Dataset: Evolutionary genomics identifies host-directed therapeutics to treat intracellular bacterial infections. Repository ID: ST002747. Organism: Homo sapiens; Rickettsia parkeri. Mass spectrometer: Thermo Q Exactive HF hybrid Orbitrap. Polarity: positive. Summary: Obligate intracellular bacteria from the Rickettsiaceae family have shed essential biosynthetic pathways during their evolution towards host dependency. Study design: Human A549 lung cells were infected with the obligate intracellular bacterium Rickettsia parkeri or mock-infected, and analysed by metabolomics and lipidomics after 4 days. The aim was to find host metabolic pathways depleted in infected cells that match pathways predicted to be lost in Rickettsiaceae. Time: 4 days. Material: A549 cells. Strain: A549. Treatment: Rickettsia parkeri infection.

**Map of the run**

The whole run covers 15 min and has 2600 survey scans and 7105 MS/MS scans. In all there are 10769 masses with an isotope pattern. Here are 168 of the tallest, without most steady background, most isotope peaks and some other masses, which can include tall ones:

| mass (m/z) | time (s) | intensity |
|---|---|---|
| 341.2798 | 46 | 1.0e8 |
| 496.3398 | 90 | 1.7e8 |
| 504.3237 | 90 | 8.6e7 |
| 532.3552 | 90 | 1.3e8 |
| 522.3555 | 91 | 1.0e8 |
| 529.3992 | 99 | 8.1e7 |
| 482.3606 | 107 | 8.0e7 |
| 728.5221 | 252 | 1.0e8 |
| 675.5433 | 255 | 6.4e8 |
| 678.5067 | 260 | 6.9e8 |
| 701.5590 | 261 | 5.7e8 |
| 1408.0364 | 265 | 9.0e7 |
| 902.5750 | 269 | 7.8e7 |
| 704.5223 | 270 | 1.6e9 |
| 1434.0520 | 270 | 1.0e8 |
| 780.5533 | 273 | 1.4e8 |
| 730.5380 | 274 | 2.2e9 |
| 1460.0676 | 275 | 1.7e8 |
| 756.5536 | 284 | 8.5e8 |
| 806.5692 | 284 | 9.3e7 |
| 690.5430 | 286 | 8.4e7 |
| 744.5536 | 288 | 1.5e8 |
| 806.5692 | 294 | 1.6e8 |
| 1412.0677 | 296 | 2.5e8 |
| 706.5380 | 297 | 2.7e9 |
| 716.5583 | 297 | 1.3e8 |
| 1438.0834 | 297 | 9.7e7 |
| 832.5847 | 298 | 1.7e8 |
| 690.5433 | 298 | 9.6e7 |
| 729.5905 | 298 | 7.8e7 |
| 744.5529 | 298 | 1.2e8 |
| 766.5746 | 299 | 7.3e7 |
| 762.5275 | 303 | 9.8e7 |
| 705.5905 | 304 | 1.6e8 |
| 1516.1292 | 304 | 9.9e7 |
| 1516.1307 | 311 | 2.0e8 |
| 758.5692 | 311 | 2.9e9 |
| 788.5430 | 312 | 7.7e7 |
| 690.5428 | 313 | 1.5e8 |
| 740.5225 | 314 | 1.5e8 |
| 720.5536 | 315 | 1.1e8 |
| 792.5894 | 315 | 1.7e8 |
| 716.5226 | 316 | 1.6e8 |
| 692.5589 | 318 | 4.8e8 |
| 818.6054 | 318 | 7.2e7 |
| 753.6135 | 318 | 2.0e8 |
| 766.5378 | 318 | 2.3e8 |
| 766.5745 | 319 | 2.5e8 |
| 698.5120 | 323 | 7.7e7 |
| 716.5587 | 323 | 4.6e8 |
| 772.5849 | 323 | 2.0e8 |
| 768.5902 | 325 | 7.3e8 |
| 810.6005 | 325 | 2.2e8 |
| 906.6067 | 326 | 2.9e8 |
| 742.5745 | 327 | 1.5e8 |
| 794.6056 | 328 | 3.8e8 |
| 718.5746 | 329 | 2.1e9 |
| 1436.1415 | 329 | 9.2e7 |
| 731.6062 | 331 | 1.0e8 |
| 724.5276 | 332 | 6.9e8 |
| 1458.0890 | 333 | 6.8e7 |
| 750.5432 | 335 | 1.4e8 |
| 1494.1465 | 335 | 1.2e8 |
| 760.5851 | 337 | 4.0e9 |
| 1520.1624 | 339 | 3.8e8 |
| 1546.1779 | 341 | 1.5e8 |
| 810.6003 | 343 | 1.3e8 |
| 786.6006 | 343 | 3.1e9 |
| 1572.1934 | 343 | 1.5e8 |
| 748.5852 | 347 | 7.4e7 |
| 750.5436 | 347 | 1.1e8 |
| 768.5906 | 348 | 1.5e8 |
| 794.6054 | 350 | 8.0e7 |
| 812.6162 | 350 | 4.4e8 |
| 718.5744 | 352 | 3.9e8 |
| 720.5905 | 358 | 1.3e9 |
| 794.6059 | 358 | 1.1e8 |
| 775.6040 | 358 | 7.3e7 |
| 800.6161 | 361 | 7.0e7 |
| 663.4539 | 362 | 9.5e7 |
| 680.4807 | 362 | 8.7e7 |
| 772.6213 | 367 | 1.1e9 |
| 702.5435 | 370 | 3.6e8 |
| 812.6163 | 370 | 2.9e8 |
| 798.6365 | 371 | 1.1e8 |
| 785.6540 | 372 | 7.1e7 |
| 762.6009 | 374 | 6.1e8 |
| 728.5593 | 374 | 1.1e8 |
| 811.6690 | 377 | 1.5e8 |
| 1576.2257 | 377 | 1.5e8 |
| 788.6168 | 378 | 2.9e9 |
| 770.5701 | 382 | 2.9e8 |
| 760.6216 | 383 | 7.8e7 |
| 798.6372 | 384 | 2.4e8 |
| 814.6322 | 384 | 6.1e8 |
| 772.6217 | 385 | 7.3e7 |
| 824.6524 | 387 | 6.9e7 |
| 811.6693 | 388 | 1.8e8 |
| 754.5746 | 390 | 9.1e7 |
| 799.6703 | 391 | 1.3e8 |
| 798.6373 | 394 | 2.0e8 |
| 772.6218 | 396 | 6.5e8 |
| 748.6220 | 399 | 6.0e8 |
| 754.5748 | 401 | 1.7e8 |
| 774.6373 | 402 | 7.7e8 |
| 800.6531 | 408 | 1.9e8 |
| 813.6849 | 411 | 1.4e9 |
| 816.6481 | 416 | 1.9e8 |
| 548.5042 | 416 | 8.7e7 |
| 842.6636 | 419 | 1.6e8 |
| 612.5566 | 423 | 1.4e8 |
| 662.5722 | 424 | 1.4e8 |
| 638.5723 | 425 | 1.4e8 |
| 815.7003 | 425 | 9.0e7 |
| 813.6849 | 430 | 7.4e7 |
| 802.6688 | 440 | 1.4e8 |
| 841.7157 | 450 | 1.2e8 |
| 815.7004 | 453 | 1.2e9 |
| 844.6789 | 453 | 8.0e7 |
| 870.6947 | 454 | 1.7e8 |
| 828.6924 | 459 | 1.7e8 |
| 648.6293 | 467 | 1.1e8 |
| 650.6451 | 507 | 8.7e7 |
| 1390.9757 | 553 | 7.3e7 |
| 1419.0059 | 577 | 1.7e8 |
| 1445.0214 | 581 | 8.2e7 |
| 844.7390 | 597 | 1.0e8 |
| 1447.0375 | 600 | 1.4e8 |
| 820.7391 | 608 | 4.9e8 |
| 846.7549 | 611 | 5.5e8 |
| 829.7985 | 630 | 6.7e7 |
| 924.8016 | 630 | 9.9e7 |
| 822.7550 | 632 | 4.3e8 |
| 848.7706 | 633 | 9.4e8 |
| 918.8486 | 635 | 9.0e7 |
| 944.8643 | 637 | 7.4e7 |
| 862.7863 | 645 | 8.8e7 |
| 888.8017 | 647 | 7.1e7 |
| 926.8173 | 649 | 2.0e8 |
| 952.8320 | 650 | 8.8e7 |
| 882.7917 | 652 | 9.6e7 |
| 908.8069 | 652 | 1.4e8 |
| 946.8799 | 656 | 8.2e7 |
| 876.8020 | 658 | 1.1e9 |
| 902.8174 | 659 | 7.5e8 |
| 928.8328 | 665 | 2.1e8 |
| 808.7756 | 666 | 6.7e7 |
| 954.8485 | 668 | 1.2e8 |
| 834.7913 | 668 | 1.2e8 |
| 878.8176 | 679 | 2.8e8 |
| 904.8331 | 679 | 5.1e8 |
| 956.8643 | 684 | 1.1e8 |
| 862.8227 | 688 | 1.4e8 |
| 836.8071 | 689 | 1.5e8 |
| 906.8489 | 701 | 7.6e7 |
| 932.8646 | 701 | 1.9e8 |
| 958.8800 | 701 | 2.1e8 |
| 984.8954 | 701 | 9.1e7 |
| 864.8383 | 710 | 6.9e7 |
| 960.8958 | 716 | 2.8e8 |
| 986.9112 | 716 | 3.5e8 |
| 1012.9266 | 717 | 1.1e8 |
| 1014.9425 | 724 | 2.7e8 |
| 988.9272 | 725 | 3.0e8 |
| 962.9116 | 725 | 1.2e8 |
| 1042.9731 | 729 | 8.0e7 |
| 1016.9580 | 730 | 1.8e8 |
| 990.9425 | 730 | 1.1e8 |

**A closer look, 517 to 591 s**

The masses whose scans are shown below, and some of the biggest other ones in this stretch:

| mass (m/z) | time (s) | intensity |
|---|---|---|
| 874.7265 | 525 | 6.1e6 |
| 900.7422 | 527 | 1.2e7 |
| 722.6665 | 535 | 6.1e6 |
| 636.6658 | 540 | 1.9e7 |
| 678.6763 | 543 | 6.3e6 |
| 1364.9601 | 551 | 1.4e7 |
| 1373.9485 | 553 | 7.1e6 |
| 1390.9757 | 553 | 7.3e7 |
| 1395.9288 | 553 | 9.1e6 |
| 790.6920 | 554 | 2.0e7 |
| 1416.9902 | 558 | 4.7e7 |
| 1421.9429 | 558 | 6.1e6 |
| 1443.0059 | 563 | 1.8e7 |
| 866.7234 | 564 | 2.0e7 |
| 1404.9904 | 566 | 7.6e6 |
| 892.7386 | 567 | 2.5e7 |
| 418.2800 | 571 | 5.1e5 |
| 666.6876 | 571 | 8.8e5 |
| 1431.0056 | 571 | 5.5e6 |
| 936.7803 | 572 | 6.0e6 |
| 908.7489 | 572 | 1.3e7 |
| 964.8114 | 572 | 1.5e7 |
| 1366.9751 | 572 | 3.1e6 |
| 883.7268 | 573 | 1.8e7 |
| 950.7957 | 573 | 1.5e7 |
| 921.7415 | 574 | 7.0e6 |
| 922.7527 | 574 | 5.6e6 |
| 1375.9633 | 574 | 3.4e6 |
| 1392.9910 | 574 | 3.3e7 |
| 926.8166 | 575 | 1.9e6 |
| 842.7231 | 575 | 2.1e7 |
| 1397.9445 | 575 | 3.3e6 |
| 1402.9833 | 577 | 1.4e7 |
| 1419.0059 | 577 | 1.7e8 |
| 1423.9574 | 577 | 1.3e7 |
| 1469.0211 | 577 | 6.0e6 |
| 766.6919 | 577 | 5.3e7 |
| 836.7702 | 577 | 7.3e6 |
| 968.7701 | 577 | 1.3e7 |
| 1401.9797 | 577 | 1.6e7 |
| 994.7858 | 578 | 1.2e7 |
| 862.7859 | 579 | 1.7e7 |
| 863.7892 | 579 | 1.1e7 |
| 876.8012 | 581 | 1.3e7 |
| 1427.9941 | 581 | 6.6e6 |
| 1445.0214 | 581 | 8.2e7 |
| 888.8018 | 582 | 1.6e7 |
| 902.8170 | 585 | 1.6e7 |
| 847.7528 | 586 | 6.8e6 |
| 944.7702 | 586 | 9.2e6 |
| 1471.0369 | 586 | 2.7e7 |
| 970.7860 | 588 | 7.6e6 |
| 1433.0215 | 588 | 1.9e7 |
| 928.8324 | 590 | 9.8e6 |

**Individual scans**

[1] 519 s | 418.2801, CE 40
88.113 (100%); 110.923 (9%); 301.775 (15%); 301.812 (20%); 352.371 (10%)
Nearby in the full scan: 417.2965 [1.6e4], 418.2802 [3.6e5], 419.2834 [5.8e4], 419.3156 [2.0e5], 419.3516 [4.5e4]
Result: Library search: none. Candidate ion formulas, none certain: C21H40NO7+ 0.17. By mass alone: 88.113 C5H14N+.

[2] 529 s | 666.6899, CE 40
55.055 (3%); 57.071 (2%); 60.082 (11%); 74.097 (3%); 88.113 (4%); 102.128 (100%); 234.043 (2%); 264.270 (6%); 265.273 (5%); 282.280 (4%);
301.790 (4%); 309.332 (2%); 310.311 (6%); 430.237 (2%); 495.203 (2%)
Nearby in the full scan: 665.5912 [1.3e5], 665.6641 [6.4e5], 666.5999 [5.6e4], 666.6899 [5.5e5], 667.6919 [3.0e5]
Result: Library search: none. Candidate ion formulas, none certain: C47H88N+ 0.59. By mass alone: 102.128 C6H16N+.

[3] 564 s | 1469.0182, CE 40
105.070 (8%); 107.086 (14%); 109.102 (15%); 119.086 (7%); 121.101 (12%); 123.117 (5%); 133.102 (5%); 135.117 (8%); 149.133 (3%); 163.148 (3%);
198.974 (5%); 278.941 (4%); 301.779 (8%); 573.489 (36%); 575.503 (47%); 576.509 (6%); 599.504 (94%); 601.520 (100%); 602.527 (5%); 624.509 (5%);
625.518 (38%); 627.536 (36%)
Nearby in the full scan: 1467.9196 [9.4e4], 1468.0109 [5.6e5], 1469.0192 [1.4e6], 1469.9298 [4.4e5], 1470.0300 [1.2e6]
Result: Tentative composition C81H148NO17P2+. Some main peaks are unassigned, so the spectrum may be mixed.

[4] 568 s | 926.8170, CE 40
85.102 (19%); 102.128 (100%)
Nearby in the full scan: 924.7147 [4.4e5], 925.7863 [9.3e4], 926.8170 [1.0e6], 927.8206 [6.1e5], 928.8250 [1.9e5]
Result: Tentative composition C59H108NO6+. (p = 0.87). Likely class: Glycerolipids.
Peak assignments:
  85.102 C6H13+

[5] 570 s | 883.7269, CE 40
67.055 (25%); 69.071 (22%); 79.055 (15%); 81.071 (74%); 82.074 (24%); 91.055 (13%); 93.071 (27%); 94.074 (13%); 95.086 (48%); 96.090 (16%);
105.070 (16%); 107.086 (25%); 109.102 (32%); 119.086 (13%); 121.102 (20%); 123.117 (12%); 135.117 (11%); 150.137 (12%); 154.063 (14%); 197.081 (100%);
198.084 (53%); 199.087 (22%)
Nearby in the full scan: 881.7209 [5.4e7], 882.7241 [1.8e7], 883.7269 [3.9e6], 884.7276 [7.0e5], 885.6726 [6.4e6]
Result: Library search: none. No confident formula. By mass alone: 123.117 C9H15+, 121.102 C9H13+, 119.086 C9H11+, 109.102 C8H13+, 107.086 C8H11+, 105.070 C8H9+, 95.086 C7H11+, 93.071 C7H9+, 91.055 C7H7+, 81.071 C6H9+, 69.071 C5H9+, 67.055 C5H7+.

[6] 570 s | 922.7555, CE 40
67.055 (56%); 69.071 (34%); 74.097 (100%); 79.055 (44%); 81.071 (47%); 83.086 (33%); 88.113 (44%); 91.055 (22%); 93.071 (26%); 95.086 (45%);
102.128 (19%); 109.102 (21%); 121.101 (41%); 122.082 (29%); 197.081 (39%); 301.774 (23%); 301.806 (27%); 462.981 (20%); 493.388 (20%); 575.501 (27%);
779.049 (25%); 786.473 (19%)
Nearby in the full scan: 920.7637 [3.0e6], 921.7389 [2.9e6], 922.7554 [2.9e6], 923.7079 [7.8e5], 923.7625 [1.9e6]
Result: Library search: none. No confident formula. By mass alone: 122.082 C4H12NO3+, 121.101 C9H13+, 109.102 C8H13+, 102.128 C6H16N+, 95.086 C7H11+, 93.071 C7H9+, 88.113 C5H14N+, 83.086 C6H11+, 81.071 C6H9+, 74.097 C4H12N+.

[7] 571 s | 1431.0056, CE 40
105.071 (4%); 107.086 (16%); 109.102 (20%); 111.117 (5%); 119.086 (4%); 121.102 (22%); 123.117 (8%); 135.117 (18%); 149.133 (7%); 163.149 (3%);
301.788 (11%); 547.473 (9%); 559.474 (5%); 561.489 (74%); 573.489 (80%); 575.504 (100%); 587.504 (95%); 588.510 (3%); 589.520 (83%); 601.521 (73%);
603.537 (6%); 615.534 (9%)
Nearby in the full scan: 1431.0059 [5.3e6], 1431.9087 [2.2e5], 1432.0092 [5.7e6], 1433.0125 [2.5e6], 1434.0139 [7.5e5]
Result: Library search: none. No confident formula. By mass alone: 123.117 C9H15+, 121.102 C9H13+, 109.102 C8H13+, 107.086 C8H11+.

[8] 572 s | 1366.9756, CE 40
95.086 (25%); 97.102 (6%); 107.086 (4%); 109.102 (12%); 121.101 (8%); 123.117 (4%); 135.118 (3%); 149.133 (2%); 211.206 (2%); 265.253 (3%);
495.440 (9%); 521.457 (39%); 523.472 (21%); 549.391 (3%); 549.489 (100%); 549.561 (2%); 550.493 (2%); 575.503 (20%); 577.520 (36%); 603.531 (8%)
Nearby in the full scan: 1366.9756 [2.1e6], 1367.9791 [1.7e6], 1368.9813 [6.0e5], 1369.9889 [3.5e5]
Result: Tentative composition C73H142NO17P2+. Some main peaks are unassigned, so the spectrum may be mixed.

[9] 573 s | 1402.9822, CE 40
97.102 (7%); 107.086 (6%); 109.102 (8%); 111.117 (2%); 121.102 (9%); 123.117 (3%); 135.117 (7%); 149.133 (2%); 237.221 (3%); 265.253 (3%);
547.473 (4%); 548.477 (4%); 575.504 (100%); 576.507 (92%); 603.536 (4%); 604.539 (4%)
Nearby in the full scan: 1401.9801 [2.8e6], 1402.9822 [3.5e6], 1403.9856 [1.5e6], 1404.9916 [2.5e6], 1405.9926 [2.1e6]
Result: Tentative composition C77H143O17P2+. The selected precursor is its M+1 isotope peak.

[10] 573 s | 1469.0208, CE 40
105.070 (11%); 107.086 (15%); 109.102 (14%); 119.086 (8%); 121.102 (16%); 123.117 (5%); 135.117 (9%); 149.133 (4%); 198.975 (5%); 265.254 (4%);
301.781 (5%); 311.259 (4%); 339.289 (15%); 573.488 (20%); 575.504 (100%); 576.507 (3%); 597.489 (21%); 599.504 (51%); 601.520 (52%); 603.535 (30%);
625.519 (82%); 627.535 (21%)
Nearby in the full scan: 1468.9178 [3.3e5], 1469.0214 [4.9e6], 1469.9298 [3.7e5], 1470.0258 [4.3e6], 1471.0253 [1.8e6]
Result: Tentative composition C81H148NO17P2+. Some main peaks are unassigned, so the spectrum may be mixed.

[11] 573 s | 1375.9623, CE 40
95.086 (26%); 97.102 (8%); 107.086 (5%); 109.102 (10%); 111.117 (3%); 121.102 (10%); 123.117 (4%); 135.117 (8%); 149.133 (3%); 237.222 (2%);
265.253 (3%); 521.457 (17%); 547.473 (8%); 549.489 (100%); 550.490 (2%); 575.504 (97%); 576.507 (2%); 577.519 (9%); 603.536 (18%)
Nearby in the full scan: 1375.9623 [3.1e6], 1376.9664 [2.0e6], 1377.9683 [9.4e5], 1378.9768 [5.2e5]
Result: Composition C75H141O17P2+; not identified further. Some main peaks are unassigned, so the spectrum may be mixed.

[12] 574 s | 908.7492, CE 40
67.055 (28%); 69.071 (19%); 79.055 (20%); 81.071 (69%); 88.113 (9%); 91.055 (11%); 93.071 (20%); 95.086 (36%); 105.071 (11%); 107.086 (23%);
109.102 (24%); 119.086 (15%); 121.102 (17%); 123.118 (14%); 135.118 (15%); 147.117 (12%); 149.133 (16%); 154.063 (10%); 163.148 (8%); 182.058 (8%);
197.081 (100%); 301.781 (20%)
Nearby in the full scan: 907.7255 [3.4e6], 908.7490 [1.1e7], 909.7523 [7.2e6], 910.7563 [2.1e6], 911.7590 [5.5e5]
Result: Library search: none. No confident formula. By mass alone: 149.133 C11H17+, 135.118 C10H15+, 123.118 C9H15+, 121.102 C9H13+, 119.086 C9H11+, 109.102 C8H13+, 107.086 C8H11+, 105.071 C8H9+, 95.086 C7H11+, 93.071 C7H9+, 91.055 C7H7+, 88.113 C5H14N+, 81.071 C6H9+, 79.055 C6H7+.

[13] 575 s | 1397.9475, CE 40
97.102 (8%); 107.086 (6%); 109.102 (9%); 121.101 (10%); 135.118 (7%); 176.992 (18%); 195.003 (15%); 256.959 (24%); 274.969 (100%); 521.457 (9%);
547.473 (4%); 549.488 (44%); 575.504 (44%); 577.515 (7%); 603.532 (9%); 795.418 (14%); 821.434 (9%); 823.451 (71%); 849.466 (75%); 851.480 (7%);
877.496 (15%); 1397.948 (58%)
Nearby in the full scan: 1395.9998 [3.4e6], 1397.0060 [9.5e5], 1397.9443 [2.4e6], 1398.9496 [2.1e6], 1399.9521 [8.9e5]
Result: Comes out with scan 11, and the two masses fit one molecule, C75H140O17P2, as [M+H]+ there and [M+Na]+ here. Tentatively the lipid CL 66:3 (C75H140O17P2, [M+Na]+). Some main peaks are unassigned, so the spectrum may be mixed.

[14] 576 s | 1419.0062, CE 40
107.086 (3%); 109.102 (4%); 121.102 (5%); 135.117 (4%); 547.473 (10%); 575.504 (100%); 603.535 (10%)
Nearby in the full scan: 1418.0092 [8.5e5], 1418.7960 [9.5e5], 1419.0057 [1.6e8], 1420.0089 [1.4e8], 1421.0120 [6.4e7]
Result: Composition C77H146NO17P2+; not identified further. Some main peaks are unassigned, so the spectrum may be mixed.

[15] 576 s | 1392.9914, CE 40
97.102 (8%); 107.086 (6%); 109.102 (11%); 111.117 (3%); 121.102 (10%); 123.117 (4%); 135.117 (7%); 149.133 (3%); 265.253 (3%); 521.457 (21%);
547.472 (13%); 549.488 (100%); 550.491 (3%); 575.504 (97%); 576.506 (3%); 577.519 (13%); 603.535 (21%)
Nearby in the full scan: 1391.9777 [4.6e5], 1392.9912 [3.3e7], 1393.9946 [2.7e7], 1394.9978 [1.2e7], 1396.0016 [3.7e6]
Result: Appears at about the same time as scan 13, and together they fit one molecule, C75H140O17P2, as [M+Na]+ there and [M+NH4]+ here. The ion is then C75H144NO17P2+.

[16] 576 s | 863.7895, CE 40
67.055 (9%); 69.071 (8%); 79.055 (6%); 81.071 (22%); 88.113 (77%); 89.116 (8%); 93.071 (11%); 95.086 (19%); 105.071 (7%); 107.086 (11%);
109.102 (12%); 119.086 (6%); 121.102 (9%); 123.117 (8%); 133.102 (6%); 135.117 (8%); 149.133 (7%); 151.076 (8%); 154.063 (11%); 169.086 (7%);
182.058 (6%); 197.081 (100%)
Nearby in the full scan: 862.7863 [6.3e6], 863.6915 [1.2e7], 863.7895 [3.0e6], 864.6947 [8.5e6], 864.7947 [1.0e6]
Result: Tentative composition C54H104NO6+. The selected precursor is its M+1 isotope peak. (p = 0.83) The spectrum may be mixed.

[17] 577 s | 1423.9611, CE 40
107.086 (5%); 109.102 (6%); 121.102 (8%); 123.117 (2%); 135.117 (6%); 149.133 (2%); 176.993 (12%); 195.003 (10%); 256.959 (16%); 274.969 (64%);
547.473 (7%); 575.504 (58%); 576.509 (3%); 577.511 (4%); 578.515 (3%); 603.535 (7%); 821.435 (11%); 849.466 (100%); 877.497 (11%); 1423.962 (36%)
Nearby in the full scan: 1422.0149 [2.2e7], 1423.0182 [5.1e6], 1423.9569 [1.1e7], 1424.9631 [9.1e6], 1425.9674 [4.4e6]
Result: Comes out with scan 14, and together they fit one molecule, C77H142O17P2, as [M+NH4]+ there and [M+Na]+ here. So this ion is probably C77H142NaO17P2+.

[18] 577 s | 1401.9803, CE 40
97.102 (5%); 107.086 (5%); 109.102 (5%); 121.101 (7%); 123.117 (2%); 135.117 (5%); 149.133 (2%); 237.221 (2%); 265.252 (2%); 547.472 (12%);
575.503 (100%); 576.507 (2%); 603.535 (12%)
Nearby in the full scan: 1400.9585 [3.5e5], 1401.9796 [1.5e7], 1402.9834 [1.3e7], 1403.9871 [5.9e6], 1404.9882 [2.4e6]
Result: Comes out with scan 14, and the two masses fit one molecule, C77H142O17P2, as [M+NH4]+ there and [M+H]+ here. The ion is then C77H143O17P2+.

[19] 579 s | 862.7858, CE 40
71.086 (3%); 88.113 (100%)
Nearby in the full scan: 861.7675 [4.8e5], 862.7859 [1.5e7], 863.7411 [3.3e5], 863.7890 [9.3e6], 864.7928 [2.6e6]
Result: Tentative composition C54H104NO6+. (p = 0.83)

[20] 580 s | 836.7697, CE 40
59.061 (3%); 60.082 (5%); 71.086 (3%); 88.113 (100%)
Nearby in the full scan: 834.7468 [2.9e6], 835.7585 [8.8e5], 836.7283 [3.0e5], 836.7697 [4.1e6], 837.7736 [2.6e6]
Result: Tentative composition C52H102NO6+. (p = 0.83)

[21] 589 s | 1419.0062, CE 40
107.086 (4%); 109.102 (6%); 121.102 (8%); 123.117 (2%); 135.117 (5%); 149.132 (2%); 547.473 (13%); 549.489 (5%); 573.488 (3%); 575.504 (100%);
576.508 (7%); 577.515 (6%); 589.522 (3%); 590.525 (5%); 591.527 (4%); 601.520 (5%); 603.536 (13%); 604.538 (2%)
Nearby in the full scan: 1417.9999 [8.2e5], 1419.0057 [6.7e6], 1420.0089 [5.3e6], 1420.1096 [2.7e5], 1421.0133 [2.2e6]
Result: Composition C77H146NO17P2+; not identified further. Some main peaks are unassigned, so the spectrum may be mixed.

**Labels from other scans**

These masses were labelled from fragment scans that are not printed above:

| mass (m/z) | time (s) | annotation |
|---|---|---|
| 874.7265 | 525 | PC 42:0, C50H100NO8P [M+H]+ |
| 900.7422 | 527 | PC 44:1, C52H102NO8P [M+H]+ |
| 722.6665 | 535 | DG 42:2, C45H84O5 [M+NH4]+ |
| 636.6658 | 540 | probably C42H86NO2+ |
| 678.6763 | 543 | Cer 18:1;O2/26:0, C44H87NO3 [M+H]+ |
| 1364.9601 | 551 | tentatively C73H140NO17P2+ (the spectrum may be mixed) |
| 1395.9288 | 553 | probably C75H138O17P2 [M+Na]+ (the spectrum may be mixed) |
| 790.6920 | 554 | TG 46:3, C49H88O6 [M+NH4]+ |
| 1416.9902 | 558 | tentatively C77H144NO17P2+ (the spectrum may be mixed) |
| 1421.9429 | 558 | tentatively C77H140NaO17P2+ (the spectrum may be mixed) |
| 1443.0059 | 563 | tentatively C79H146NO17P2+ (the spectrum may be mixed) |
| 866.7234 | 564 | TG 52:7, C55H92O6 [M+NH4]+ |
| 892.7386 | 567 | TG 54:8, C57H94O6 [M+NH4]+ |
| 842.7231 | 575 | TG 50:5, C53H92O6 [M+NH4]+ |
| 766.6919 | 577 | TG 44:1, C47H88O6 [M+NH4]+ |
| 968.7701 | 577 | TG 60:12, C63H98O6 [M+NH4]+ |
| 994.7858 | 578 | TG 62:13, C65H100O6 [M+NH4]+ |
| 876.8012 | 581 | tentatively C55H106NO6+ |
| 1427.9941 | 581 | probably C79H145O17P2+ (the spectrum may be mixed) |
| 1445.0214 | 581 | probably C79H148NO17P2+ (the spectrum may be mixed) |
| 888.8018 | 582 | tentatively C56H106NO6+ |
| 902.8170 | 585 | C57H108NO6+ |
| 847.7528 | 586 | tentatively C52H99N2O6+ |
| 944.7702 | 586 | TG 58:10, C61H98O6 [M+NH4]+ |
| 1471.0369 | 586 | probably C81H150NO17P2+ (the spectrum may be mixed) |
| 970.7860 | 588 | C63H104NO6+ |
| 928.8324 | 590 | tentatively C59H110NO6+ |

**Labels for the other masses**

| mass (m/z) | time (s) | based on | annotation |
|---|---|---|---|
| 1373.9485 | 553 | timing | probably [M+H]+ of the molecule that gives 1395.9288 (C75H138O17P2) |
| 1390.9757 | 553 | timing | probably [M+NH4]+ of the molecule that gives 1395.9288 (C75H138O17P2) |
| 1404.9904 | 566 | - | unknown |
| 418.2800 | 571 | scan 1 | unknown |
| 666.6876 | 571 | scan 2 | unknown |
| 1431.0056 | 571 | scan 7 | unknown |
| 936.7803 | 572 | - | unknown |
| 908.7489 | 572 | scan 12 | unknown |
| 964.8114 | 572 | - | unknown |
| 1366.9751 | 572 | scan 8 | tentatively C73H142NO17P2+ (the spectrum may be mixed) |
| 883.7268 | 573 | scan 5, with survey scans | probably an isotope peak of 880.7179 |
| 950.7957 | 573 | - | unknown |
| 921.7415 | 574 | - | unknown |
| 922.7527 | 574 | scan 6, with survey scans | probably an isotope peak of 921.7415 |
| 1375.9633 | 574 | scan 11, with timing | probably [M+H]+ of the molecule that gives 1397.9445 (tentatively CL 66:3) |
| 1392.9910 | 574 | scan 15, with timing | probably [M+NH4]+ of the molecule that gives 1397.9445 (tentatively CL 66:3) |
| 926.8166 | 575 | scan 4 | tentatively C59H108NO6+ |
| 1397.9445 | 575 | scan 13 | tentatively CL 66:3, C75H140O17P2 [M+Na]+ (the spectrum may be mixed) |
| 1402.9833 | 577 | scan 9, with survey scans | probably an isotope peak of 1401.9797 |
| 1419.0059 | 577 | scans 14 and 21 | probably C77H146NO17P2+ (the spectrum may be mixed), which with 1401.9797 and 1423.9574 fits [M+NH4]+ of C77H142O17P2 |
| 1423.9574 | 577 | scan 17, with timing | probably [M+Na]+ of the molecule that gives 1419.0059 (C77H142O17P2) |
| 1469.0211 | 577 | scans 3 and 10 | tentatively C81H148NO17P2+ (the spectrum may be mixed) |
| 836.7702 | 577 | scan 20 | tentatively C52H102NO6+ |
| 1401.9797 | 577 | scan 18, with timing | probably [M+H]+ of the molecule that gives 1419.0059 (C77H142O17P2) |
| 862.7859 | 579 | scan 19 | tentatively C54H104NO6+ |
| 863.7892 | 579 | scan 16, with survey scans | probably an isotope peak of 862.7859 |
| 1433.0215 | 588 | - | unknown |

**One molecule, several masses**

- At 553 s, 3 masses probably come from one molecule, C75H138O17P2: 1395.9288 [M+Na]+, 1373.9485 [M+H]+ and 1390.9757 [M+NH4]+.
- At 575 s, 3 masses probably come from one molecule, tentatively CL 66:3 (C75H140O17P2): 1397.9445 [M+Na]+, 1375.9633 [M+H]+ and 1392.9910 [M+NH4]+.
- At 577 s, 3 masses probably come from one molecule, C77H142O17P2: 1419.0059 [M+NH4]+, 1401.9797 [M+H]+ and 1423.9574 [M+Na]+.